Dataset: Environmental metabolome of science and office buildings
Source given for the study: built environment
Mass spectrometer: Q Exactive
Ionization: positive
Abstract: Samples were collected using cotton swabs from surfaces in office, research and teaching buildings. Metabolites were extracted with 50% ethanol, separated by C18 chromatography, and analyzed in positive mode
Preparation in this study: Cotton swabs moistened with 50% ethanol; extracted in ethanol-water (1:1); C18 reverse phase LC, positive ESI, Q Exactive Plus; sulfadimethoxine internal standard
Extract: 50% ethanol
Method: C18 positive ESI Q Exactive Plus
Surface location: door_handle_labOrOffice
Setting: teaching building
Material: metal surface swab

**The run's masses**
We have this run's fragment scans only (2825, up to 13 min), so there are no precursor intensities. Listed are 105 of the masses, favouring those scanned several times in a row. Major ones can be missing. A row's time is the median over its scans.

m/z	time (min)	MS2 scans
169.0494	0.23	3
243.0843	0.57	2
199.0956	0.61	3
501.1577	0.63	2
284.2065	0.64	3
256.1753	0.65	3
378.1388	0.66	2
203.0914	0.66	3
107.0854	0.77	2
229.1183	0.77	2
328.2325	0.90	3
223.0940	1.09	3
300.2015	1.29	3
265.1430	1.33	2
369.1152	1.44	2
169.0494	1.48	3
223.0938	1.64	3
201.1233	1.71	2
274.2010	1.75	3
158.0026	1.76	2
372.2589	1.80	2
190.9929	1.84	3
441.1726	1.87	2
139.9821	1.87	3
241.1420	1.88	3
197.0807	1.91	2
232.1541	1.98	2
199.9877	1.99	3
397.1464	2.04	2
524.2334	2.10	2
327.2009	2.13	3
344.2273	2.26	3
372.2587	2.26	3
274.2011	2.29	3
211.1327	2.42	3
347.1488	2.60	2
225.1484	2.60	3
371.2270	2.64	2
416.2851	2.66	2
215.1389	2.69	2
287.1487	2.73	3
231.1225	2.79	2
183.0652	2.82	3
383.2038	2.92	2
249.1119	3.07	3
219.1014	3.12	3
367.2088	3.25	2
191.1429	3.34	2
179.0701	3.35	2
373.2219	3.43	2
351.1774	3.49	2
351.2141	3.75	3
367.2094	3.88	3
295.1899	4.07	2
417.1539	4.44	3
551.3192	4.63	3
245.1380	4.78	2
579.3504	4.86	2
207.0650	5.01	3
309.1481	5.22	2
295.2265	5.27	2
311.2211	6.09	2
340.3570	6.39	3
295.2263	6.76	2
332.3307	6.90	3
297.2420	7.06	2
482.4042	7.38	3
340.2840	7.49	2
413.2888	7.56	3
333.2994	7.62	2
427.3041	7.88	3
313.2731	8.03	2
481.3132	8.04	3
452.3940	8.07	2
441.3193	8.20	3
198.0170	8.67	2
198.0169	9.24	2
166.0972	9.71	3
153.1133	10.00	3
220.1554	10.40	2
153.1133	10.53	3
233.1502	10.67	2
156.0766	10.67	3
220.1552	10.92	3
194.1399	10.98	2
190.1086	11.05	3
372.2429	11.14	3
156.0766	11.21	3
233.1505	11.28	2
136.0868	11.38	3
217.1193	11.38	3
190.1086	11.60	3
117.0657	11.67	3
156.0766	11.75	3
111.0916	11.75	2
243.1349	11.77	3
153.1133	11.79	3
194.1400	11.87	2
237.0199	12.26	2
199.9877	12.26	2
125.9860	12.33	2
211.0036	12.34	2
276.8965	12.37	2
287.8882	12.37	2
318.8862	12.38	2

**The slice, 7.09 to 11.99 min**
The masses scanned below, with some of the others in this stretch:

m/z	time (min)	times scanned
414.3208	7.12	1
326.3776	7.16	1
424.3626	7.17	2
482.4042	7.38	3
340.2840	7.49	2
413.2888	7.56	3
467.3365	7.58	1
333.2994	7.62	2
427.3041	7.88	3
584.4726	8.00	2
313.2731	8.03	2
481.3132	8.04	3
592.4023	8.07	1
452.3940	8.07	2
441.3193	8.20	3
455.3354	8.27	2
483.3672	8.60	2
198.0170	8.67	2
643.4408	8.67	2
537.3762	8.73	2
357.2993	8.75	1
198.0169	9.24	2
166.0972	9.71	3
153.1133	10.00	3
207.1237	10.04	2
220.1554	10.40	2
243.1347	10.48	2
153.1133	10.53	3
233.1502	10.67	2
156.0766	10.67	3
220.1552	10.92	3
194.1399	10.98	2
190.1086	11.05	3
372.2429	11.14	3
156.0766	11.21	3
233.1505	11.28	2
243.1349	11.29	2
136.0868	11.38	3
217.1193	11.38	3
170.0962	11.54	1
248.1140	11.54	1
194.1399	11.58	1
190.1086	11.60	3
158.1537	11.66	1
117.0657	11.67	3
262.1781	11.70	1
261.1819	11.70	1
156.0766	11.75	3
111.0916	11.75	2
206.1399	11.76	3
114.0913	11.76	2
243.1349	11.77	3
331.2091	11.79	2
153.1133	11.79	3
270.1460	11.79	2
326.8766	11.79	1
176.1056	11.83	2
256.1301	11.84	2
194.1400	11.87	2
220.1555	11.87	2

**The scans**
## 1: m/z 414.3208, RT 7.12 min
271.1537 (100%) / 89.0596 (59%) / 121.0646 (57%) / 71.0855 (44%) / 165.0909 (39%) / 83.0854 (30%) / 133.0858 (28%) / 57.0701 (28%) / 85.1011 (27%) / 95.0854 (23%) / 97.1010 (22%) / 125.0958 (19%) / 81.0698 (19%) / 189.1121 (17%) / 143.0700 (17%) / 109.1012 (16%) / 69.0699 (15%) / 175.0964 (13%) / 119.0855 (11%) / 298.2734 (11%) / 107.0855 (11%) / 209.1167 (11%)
Ion C23H44NO5+, likely [M+NH4]+ of C23H40O5; structure open. Confidence 0.94.
Peak formulas, by exact mass: m/z 57.0701 C4H9+ | m/z 69.0699 C5H9+ | m/z 71.0855 C5H11+ | m/z 81.0698 C6H9+ | m/z 83.0854 C6H11+ | m/z 85.1011 C6H13+ | m/z 95.0854 C7H11+ | m/z 97.1010 C7H13+ | m/z 107.0855 C8H11+ | m/z 109.1012 C8H13+ | m/z 119.0855 C9H11+ | m/z 121.0646 C8H9O+ | m/z 125.0958 C8H13O+ | m/z 143.0700 C7H11O3+ | m/z 165.0909 C10H13O2+ | m/z 175.0964 C8H15O4+ | m/z 189.1121 C9H17O4+ | m/z 209.1167 C12H17O3+ | m/z 271.1537 C14H23O5+ | m/z 298.2734 C18H36NO2+

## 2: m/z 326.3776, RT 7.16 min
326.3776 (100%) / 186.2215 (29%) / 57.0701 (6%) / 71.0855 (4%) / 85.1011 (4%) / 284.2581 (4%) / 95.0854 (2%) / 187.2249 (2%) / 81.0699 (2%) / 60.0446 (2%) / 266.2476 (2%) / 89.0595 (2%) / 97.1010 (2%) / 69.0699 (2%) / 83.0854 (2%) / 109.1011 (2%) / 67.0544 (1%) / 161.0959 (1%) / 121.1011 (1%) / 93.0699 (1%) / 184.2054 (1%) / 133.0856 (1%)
Composition C22H48N+; not identified further. Confidence 1.00. Likely class: Organonitrogen compounds.
Peak formulas, by exact mass: m/z 57.0701 C4H9+ | m/z 69.0699 C5H9+ | m/z 71.0855 C5H11+ | m/z 83.0854 C6H11+ | m/z 85.1011 C6H13+ | m/z 97.1010 C7H13+ | m/z 186.2215 C12H28N+ | m/z 326.3776 C22H48N+ precursor

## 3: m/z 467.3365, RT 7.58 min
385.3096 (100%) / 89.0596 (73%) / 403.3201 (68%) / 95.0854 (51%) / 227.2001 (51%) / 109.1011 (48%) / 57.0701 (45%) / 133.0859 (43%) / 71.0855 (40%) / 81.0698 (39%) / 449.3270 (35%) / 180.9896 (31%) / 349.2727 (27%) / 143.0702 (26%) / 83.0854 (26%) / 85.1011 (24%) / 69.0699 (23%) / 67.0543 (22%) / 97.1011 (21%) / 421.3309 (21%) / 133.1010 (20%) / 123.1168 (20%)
Tentative composition C27H47O6+. Confidence 0.89.
Peak formulas, by exact mass: m/z 57.0701 C4H9+ | m/z 67.0543 C5H7+ | m/z 69.0699 C5H9+ | m/z 71.0855 C5H11+ | m/z 81.0698 C6H9+ | m/z 83.0854 C6H11+ | m/z 85.1011 C6H13+ | m/z 95.0854 C7H11+ | m/z 97.1011 C7H13+ | m/z 109.1011 C8H13+ | m/z 123.1168 C9H15+ | m/z 133.1010 C10H13+ | m/z 143.0702 C7H11O3+ | m/z 227.2001 C14H27O2+ | m/z 349.2727 C22H37O3+ | m/z 385.3096 C26H41O2+ | m/z 403.3201 C26H43O3+ | m/z 421.3309 C26H45O4+ | m/z 449.3270 C27H45O5+

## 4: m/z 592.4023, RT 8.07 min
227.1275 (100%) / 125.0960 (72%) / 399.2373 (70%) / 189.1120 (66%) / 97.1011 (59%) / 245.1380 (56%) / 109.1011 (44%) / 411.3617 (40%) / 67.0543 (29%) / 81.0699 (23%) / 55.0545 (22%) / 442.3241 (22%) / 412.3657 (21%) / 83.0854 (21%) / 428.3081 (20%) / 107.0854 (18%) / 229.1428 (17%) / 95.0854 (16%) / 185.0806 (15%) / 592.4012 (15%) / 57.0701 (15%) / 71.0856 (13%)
Ion C30H58NO10+, likely [M+NH4]+ of C30H54O10; structure open. Confidence 0.91.
Peak formulas, by exact mass: m/z 55.0545 C4H7+ | m/z 57.0701 C4H9+ | m/z 67.0543 C5H7+ | m/z 71.0856 C5H11+ | m/z 81.0699 C6H9+ | m/z 83.0854 C6H11+ | m/z 95.0854 C7H11+ | m/z 97.1011 C7H13+ | m/z 107.0854 C8H11+ | m/z 109.1011 C8H13+ | m/z 125.0960 C8H13O+ | m/z 185.0806 C9H13O4+ | m/z 189.1120 C9H17O4+ | m/z 227.1275 C12H19O4+ | m/z 229.1428 C12H21O4+ | m/z 245.1380 C12H21O5+ | m/z 411.3617 C29H47O+ | m/z 592.4012 C30H58NO10+ precursor

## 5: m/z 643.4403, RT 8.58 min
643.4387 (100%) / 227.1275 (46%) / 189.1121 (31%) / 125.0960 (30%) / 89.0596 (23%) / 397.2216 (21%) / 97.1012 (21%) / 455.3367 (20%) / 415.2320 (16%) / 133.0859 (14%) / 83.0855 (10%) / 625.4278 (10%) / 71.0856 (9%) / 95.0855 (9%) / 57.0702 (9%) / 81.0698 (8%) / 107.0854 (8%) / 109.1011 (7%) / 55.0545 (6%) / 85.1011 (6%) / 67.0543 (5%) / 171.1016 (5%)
Tentative composition C35H63O10+. Confidence 0.58.
Peak formulas, by exact mass: m/z 55.0545 C4H7+ | m/z 57.0702 C4H9+ | m/z 67.0543 C5H7+ | m/z 71.0856 C5H11+ | m/z 81.0698 C6H9+ | m/z 83.0855 C6H11+ | m/z 85.1011 C6H13+ | m/z 95.0855 C7H11+ | m/z 97.1012 C7H13+ | m/z 107.0854 C8H11+ | m/z 109.1011 C8H13+ | m/z 125.0960 C8H13O+ | m/z 171.1016 C9H15O3+ | m/z 189.1121 C9H17O4+ | m/z 227.1275 C12H19O4+ | m/z 397.2216 C21H33O7+ | m/z 415.2320 C21H35O8+ | m/z 455.3367 C26H47O6+ | m/z 643.4387 C35H63O10+ precursor

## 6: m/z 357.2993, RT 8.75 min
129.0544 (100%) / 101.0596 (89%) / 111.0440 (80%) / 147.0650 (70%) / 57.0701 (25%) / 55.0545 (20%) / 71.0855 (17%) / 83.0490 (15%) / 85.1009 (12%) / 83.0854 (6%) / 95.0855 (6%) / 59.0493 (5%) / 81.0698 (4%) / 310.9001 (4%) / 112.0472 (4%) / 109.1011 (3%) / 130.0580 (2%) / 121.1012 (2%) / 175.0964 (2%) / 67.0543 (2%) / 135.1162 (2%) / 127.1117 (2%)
Ion C21H41O4+, likely [M+H]+ of C21H40O4; structure open. Confidence 0.99. Likely class: Fatty Acyls.
Peak formulas, by exact mass: m/z 55.0545 C4H7+ | m/z 57.0701 C4H9+ | m/z 59.0493 C3H7O+ | m/z 71.0855 C5H11+ | m/z 81.0698 C6H9+ | m/z 83.0490 C5H7O+ | m/z 83.0854 C6H11+ | m/z 85.1009 C6H13+ | m/z 95.0855 C7H11+ | m/z 101.0596 C5H9O2+ | m/z 111.0440 C6H7O2+ | m/z 129.0544 C6H9O3+ | m/z 147.0650 C6H11O4+

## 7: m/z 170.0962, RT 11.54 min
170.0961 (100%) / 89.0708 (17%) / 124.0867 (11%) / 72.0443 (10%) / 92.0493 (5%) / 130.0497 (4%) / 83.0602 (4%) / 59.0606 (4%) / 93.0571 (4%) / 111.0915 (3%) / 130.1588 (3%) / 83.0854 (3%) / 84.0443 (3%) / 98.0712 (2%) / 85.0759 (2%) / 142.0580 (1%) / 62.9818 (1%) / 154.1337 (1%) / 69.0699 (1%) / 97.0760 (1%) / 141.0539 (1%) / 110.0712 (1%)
Tentative composition C12H12N+.

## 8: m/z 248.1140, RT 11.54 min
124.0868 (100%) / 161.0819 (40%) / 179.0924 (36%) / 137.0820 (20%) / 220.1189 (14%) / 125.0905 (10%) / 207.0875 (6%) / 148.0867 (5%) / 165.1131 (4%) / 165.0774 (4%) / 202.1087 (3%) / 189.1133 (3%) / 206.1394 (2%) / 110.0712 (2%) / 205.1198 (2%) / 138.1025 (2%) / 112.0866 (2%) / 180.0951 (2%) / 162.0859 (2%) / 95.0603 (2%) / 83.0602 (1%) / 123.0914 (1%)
Tentative composition C11H14N5O2+. Confidence 0.61.
Peak formulas, by exact mass: m/z 124.0868 C6H10N3+ | m/z 137.0820 C6H9N4+ | m/z 148.0867 C8H10N3+ | m/z 161.0819 C8H9N4+ | m/z 179.0924 C8H11N4O+ | m/z 207.0875 C9H11N4O2+ | m/z 220.1189 C10H14N5O+

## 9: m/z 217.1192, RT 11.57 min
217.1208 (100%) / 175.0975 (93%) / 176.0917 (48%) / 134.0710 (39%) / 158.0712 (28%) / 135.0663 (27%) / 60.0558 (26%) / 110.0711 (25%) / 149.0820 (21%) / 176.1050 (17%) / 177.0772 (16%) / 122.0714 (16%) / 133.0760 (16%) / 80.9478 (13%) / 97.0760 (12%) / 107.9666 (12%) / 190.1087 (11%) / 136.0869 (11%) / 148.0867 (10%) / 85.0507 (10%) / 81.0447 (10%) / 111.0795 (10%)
Tentative composition C10H13N6+. Confidence 0.81.
Peak formulas, by exact mass: m/z 81.0447 C4H5N2+ | m/z 97.0760 C5H9N2+ | m/z 110.0711 C5H8N3+ | m/z 122.0714 C6H8N3+ | m/z 133.0760 C8H9N2+ | m/z 134.0710 C7H8N3+ | m/z 135.0663 C6H7N4+ | m/z 136.0869 C7H10N3+ | m/z 148.0867 C8H10N3+ | m/z 149.0820 C7H9N4+ | m/z 158.0712 C9H8N3+ | m/z 175.0975 C9H11N4+ | m/z 176.1050 C9H12N4+• | m/z 190.1087 C9H12N5+ | m/z 217.1208 C10H13N6+ precursor

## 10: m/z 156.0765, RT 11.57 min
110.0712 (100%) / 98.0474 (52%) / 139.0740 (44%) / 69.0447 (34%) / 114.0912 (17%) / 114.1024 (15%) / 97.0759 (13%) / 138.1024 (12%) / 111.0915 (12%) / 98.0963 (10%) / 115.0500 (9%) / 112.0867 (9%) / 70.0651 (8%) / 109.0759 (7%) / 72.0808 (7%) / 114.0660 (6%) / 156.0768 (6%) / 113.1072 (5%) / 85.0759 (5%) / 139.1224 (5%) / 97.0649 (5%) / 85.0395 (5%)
Likely histidine, NC(Cc1c[nH]cn1)C(=O)O (C6H9N3O2, [M+H]+). Confidence 0.76.
Possible structures for C6H9N3O2 [M+H]+ (probability): histidine, NC(Cc1c[nH]cn1)C(=O)O: 76% | not listed: 24%
Peak formulas, by exact mass: m/z 69.0447 C3H5N2+ | m/z 70.0651 C4H8N+ | m/z 72.0808 C4H10N+ | m/z 85.0395 C3H5N2O+ | m/z 85.0759 C4H9N2+ | m/z 97.0759 C5H9N2+ | m/z 110.0712 C5H8N3+ histidine immonium | m/z 112.0867 C5H10N3+ | m/z 114.0660 C4H8N3O+ | m/z 115.0500 C4H7N2O2+ | m/z 139.0740 C6H9N3O+• | m/z 156.0768 C6H10N3O2+ precursor

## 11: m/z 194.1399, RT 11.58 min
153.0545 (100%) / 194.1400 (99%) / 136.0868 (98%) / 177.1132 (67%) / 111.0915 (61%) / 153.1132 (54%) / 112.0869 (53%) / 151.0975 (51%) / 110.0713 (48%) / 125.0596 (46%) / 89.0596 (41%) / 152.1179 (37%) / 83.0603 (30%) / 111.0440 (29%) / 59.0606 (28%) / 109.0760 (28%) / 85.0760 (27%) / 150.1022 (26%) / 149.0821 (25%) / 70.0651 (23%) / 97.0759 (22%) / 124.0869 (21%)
Tentative composition C9H16N5+. Confidence 0.88.
Peak formulas, by exact mass: m/z 59.0606 C2H7N2+ | m/z 70.0651 C4H8N+ | m/z 83.0603 C4H7N2+ | m/z 85.0760 C4H9N2+ | m/z 97.0759 C5H9N2+ | m/z 109.0760 C6H9N2+ | m/z 110.0713 C5H8N3+ | m/z 111.0915 C6H11N2+ | m/z 112.0869 C5H10N3+ | m/z 124.0869 C6H10N3+ | m/z 136.0868 C7H10N3+ | m/z 149.0821 C7H9N4+ | m/z 150.1022 C8H12N3+ | m/z 151.0975 C7H11N4+ | m/z 152.1179 C8H14N3+ | m/z 153.1132 C7H13N4+ | m/z 194.1400 C9H16N5+ precursor

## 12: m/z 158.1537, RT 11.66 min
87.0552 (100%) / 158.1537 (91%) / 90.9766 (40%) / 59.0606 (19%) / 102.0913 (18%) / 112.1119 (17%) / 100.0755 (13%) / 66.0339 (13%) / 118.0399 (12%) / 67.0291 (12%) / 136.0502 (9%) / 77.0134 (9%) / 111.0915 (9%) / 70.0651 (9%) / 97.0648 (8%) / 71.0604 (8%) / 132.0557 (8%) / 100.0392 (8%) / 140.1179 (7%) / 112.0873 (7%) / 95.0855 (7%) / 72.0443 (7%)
Ion C9H20NO+, likely [M+H]+ of C9H19NO; structure open.

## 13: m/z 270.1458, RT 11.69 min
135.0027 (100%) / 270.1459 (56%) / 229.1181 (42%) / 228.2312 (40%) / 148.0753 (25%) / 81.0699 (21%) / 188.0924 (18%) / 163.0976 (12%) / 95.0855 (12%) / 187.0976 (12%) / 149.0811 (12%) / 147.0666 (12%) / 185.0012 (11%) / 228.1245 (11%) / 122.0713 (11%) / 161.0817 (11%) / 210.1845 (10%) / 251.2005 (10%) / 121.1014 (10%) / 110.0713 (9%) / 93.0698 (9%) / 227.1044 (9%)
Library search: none. No confident formula. Fragments with one fitting formula: 163.0976 C8H11N4+, 161.0817 C8H9N4+, 147.0666 C7H7N4+, 122.0713 C6H8N3+, 121.1014 C9H13+, 110.0713 C5H8N3+, 95.0855 C7H11+, 93.0698 C7H9+, 81.0699 C6H9+.

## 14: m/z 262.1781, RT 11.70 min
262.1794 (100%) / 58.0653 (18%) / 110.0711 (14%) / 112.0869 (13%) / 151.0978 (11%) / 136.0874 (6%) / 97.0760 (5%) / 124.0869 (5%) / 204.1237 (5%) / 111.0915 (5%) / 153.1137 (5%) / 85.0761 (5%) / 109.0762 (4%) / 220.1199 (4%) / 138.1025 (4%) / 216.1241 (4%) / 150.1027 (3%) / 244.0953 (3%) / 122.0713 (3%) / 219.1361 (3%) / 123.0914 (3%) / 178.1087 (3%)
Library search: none. No confident formula. Fragments with one fitting formula: 153.1137 C7H13N4+, 151.0978 C7H11N4+, 112.0869 C5H10N3+, 111.0915 C6H11N2+, 97.0760 C5H9N2+, 85.0761 C4H9N2+, 58.0653 C3H8N+.

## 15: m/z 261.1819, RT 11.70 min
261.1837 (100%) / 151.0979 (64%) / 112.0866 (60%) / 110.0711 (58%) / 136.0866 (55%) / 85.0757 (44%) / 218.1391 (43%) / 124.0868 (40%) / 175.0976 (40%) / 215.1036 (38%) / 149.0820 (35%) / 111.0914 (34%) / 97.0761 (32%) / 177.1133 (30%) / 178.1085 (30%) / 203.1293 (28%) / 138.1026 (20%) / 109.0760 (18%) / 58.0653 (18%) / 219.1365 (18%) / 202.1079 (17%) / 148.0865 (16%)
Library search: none. Ranked ion formulas (unconfirmed): C13H21N6+, score 0.64. If C13H21N6+: assigned product ions: 218.1391 C11H16N5+, 203.1293 C11H15N4+, 202.1079 C10H12N5+, 178.1085 C8H12N5+, 175.0976 C9H11N4+, 151.0979 C7H11N4+, 149.0820 C7H9N4+, 148.0865 C8H10N3+, 138.1026 C7H12N3+, 136.0866 C7H10N3+, 124.0868 C6H10N3+, 112.0866 C5H10N3+, 111.0914 C6H11N2+, 110.0711 C5H8N3+, 109.0760 C6H9N2+, 97.0761 C5H9N2+, 85.0757 C4H9N2+, 58.0653 C3H8N+. Neutral losses: C3H9N to 202.1079.

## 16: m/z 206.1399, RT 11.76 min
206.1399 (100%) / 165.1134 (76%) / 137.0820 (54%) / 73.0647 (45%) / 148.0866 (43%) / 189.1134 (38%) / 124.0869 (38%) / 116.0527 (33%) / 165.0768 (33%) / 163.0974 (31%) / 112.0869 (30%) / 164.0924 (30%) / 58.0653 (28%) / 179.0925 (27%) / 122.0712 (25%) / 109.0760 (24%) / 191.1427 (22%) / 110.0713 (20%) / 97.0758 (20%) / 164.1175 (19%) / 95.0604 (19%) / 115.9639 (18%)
Tentative composition C10H16N5+. Confidence 0.88.
Peak formulas, by exact mass: m/z 58.0653 C3H8N+ | m/z 95.0604 C5H7N2+ | m/z 97.0758 C5H9N2+ | m/z 109.0760 C6H9N2+ | m/z 110.0713 C5H8N3+ | m/z 112.0869 C5H10N3+ | m/z 122.0712 C6H8N3+ | m/z 124.0869 C6H10N3+ | m/z 137.0820 C6H9N4+ | m/z 148.0866 C8H10N3+ | m/z 163.0974 C8H11N4+ | m/z 164.0924 C7H10N5+ | m/z 164.1175 C9H14N3+ | m/z 165.1134 C8H13N4+ | m/z 189.1134 C10H13N4+ | m/z 206.1399 C10H16N5+ precursor

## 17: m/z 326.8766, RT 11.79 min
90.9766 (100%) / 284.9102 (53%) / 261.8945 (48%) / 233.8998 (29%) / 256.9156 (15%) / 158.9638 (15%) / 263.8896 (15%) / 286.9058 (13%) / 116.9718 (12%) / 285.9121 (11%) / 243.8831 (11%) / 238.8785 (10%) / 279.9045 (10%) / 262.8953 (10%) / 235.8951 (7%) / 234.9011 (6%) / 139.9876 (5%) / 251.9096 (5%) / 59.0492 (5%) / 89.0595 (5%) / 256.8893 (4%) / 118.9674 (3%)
Likely inorganic or metal-containing ion. Confidence 0.80.

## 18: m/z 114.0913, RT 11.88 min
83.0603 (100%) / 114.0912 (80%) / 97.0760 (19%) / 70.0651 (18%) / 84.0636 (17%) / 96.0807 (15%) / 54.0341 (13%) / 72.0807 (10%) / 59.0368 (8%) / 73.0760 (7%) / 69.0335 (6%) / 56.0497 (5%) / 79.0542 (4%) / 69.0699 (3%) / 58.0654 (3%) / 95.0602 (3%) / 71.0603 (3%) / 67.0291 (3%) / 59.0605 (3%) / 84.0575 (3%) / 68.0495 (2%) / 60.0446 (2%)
Ion C6H12NO+, likely [M+H]+ of C6H11NO; structure open.

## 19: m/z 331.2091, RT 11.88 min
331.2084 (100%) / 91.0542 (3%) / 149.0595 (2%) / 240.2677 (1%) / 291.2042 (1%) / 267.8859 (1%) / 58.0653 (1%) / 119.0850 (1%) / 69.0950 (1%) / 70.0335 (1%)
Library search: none. No confident formula. Fragments with one fitting formula: 119.0850 C9H11+, 91.0542 C7H7+, 58.0653 C3H8N+. Possible markers: 91.0542 (benzyl or tropylium).

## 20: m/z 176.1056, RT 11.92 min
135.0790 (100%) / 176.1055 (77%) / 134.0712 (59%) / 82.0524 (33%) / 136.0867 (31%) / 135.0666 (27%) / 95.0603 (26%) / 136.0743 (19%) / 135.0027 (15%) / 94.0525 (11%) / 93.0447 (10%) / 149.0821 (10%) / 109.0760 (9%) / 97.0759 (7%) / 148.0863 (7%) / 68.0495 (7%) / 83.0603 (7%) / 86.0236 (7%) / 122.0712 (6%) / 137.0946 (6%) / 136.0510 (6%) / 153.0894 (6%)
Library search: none. No confident formula. Fragments with one fitting formula: 149.0821 C7H9N4+, 148.0863 C8H10N3+, 136.0867 C7H10N3+, 135.0666 C6H7N4+, 134.0712 C7H8N3+, 122.0712 C6H8N3+, 109.0760 C6H9N2+, 68.0495 C4H6N+.

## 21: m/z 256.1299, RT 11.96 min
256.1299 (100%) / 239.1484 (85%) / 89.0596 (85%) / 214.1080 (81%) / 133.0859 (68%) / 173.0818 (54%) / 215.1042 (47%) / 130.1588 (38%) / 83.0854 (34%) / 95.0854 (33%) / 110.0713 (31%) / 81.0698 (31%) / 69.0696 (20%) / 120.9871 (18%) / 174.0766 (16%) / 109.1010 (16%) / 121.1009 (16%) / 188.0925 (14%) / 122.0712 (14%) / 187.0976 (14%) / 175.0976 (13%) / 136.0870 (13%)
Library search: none. No confident formula. Neutral losses: C6H10O4 to 110.0713. Fragments with one fitting formula: 173.0818 C9H9N4+, 136.0870 C7H10N3+, 133.0859 C6H13O3+, 130.1588 C8H20N+, 122.0712 C6H8N3+, 121.1009 C9H13+, 110.0713 C5H8N3+, 109.1010 C8H13+, 95.0854 C7H11+, 89.0596 C4H9O2+, 83.0854 C6H11+, 81.0698 C6H9+, 69.0696 C5H9+. Possible markers: 133.0859 (polyethylene glycol unit), 110.0713 (histidine immonium), 89.0596 (polyethylene glycol unit).

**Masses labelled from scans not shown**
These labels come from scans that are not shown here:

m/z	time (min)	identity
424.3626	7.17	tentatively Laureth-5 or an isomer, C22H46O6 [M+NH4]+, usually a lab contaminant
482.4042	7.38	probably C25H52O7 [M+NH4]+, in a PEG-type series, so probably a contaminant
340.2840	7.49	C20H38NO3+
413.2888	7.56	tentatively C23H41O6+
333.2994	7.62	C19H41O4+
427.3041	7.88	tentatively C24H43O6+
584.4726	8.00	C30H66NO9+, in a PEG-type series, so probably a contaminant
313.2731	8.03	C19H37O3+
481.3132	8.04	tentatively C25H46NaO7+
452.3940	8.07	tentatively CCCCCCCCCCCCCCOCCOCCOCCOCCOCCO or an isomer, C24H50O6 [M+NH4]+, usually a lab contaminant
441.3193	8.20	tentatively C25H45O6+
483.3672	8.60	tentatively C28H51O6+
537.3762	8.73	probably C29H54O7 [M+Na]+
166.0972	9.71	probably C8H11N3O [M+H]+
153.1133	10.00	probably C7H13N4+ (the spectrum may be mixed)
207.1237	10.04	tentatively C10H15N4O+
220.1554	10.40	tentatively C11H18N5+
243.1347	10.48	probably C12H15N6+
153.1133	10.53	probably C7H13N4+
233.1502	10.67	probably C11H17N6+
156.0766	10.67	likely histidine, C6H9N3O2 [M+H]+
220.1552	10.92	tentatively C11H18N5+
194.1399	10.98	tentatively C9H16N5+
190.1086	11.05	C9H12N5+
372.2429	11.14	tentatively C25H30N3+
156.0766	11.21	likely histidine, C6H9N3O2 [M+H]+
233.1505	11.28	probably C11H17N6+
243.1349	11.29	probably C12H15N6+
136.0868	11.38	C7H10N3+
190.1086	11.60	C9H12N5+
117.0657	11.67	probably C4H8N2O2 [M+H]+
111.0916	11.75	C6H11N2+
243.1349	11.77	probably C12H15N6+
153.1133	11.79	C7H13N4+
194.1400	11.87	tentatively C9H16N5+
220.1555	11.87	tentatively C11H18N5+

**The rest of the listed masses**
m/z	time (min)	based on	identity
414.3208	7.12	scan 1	probably C23H40O5 [M+NH4]+
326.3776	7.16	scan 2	C22H48N+
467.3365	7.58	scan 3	tentatively C27H47O6+
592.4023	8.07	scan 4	probably C30H54O10 [M+NH4]+
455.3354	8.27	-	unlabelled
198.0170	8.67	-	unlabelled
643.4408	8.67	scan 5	tentatively C35H63O10+
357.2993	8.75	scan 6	probably C21H40O4 [M+H]+
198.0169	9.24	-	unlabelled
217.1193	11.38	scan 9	tentatively C10H13N6+
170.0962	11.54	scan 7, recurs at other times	tentatively C12H12N+ (perhaps background, or a peak's tail)
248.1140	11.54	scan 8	tentatively C11H14N5O2+
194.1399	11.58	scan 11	tentatively C9H16N5+
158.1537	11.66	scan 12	probably C9H19NO [M+H]+
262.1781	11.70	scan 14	unlabelled
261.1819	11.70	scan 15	unlabelled
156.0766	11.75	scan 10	likely histidine, C6H9N3O2 [M+H]+
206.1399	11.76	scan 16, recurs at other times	tentatively C10H16N5+ (perhaps background, or a peak's tail)
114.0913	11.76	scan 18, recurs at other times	probably C6H11NO [M+H]+ (perhaps background, or a peak's tail)
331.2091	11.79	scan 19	unlabelled
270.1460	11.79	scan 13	unlabelled
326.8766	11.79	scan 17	probably an inorganic or metal-containing ion
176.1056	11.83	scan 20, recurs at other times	unlabelled (perhaps background, or a peak's tail)
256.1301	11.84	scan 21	unlabelled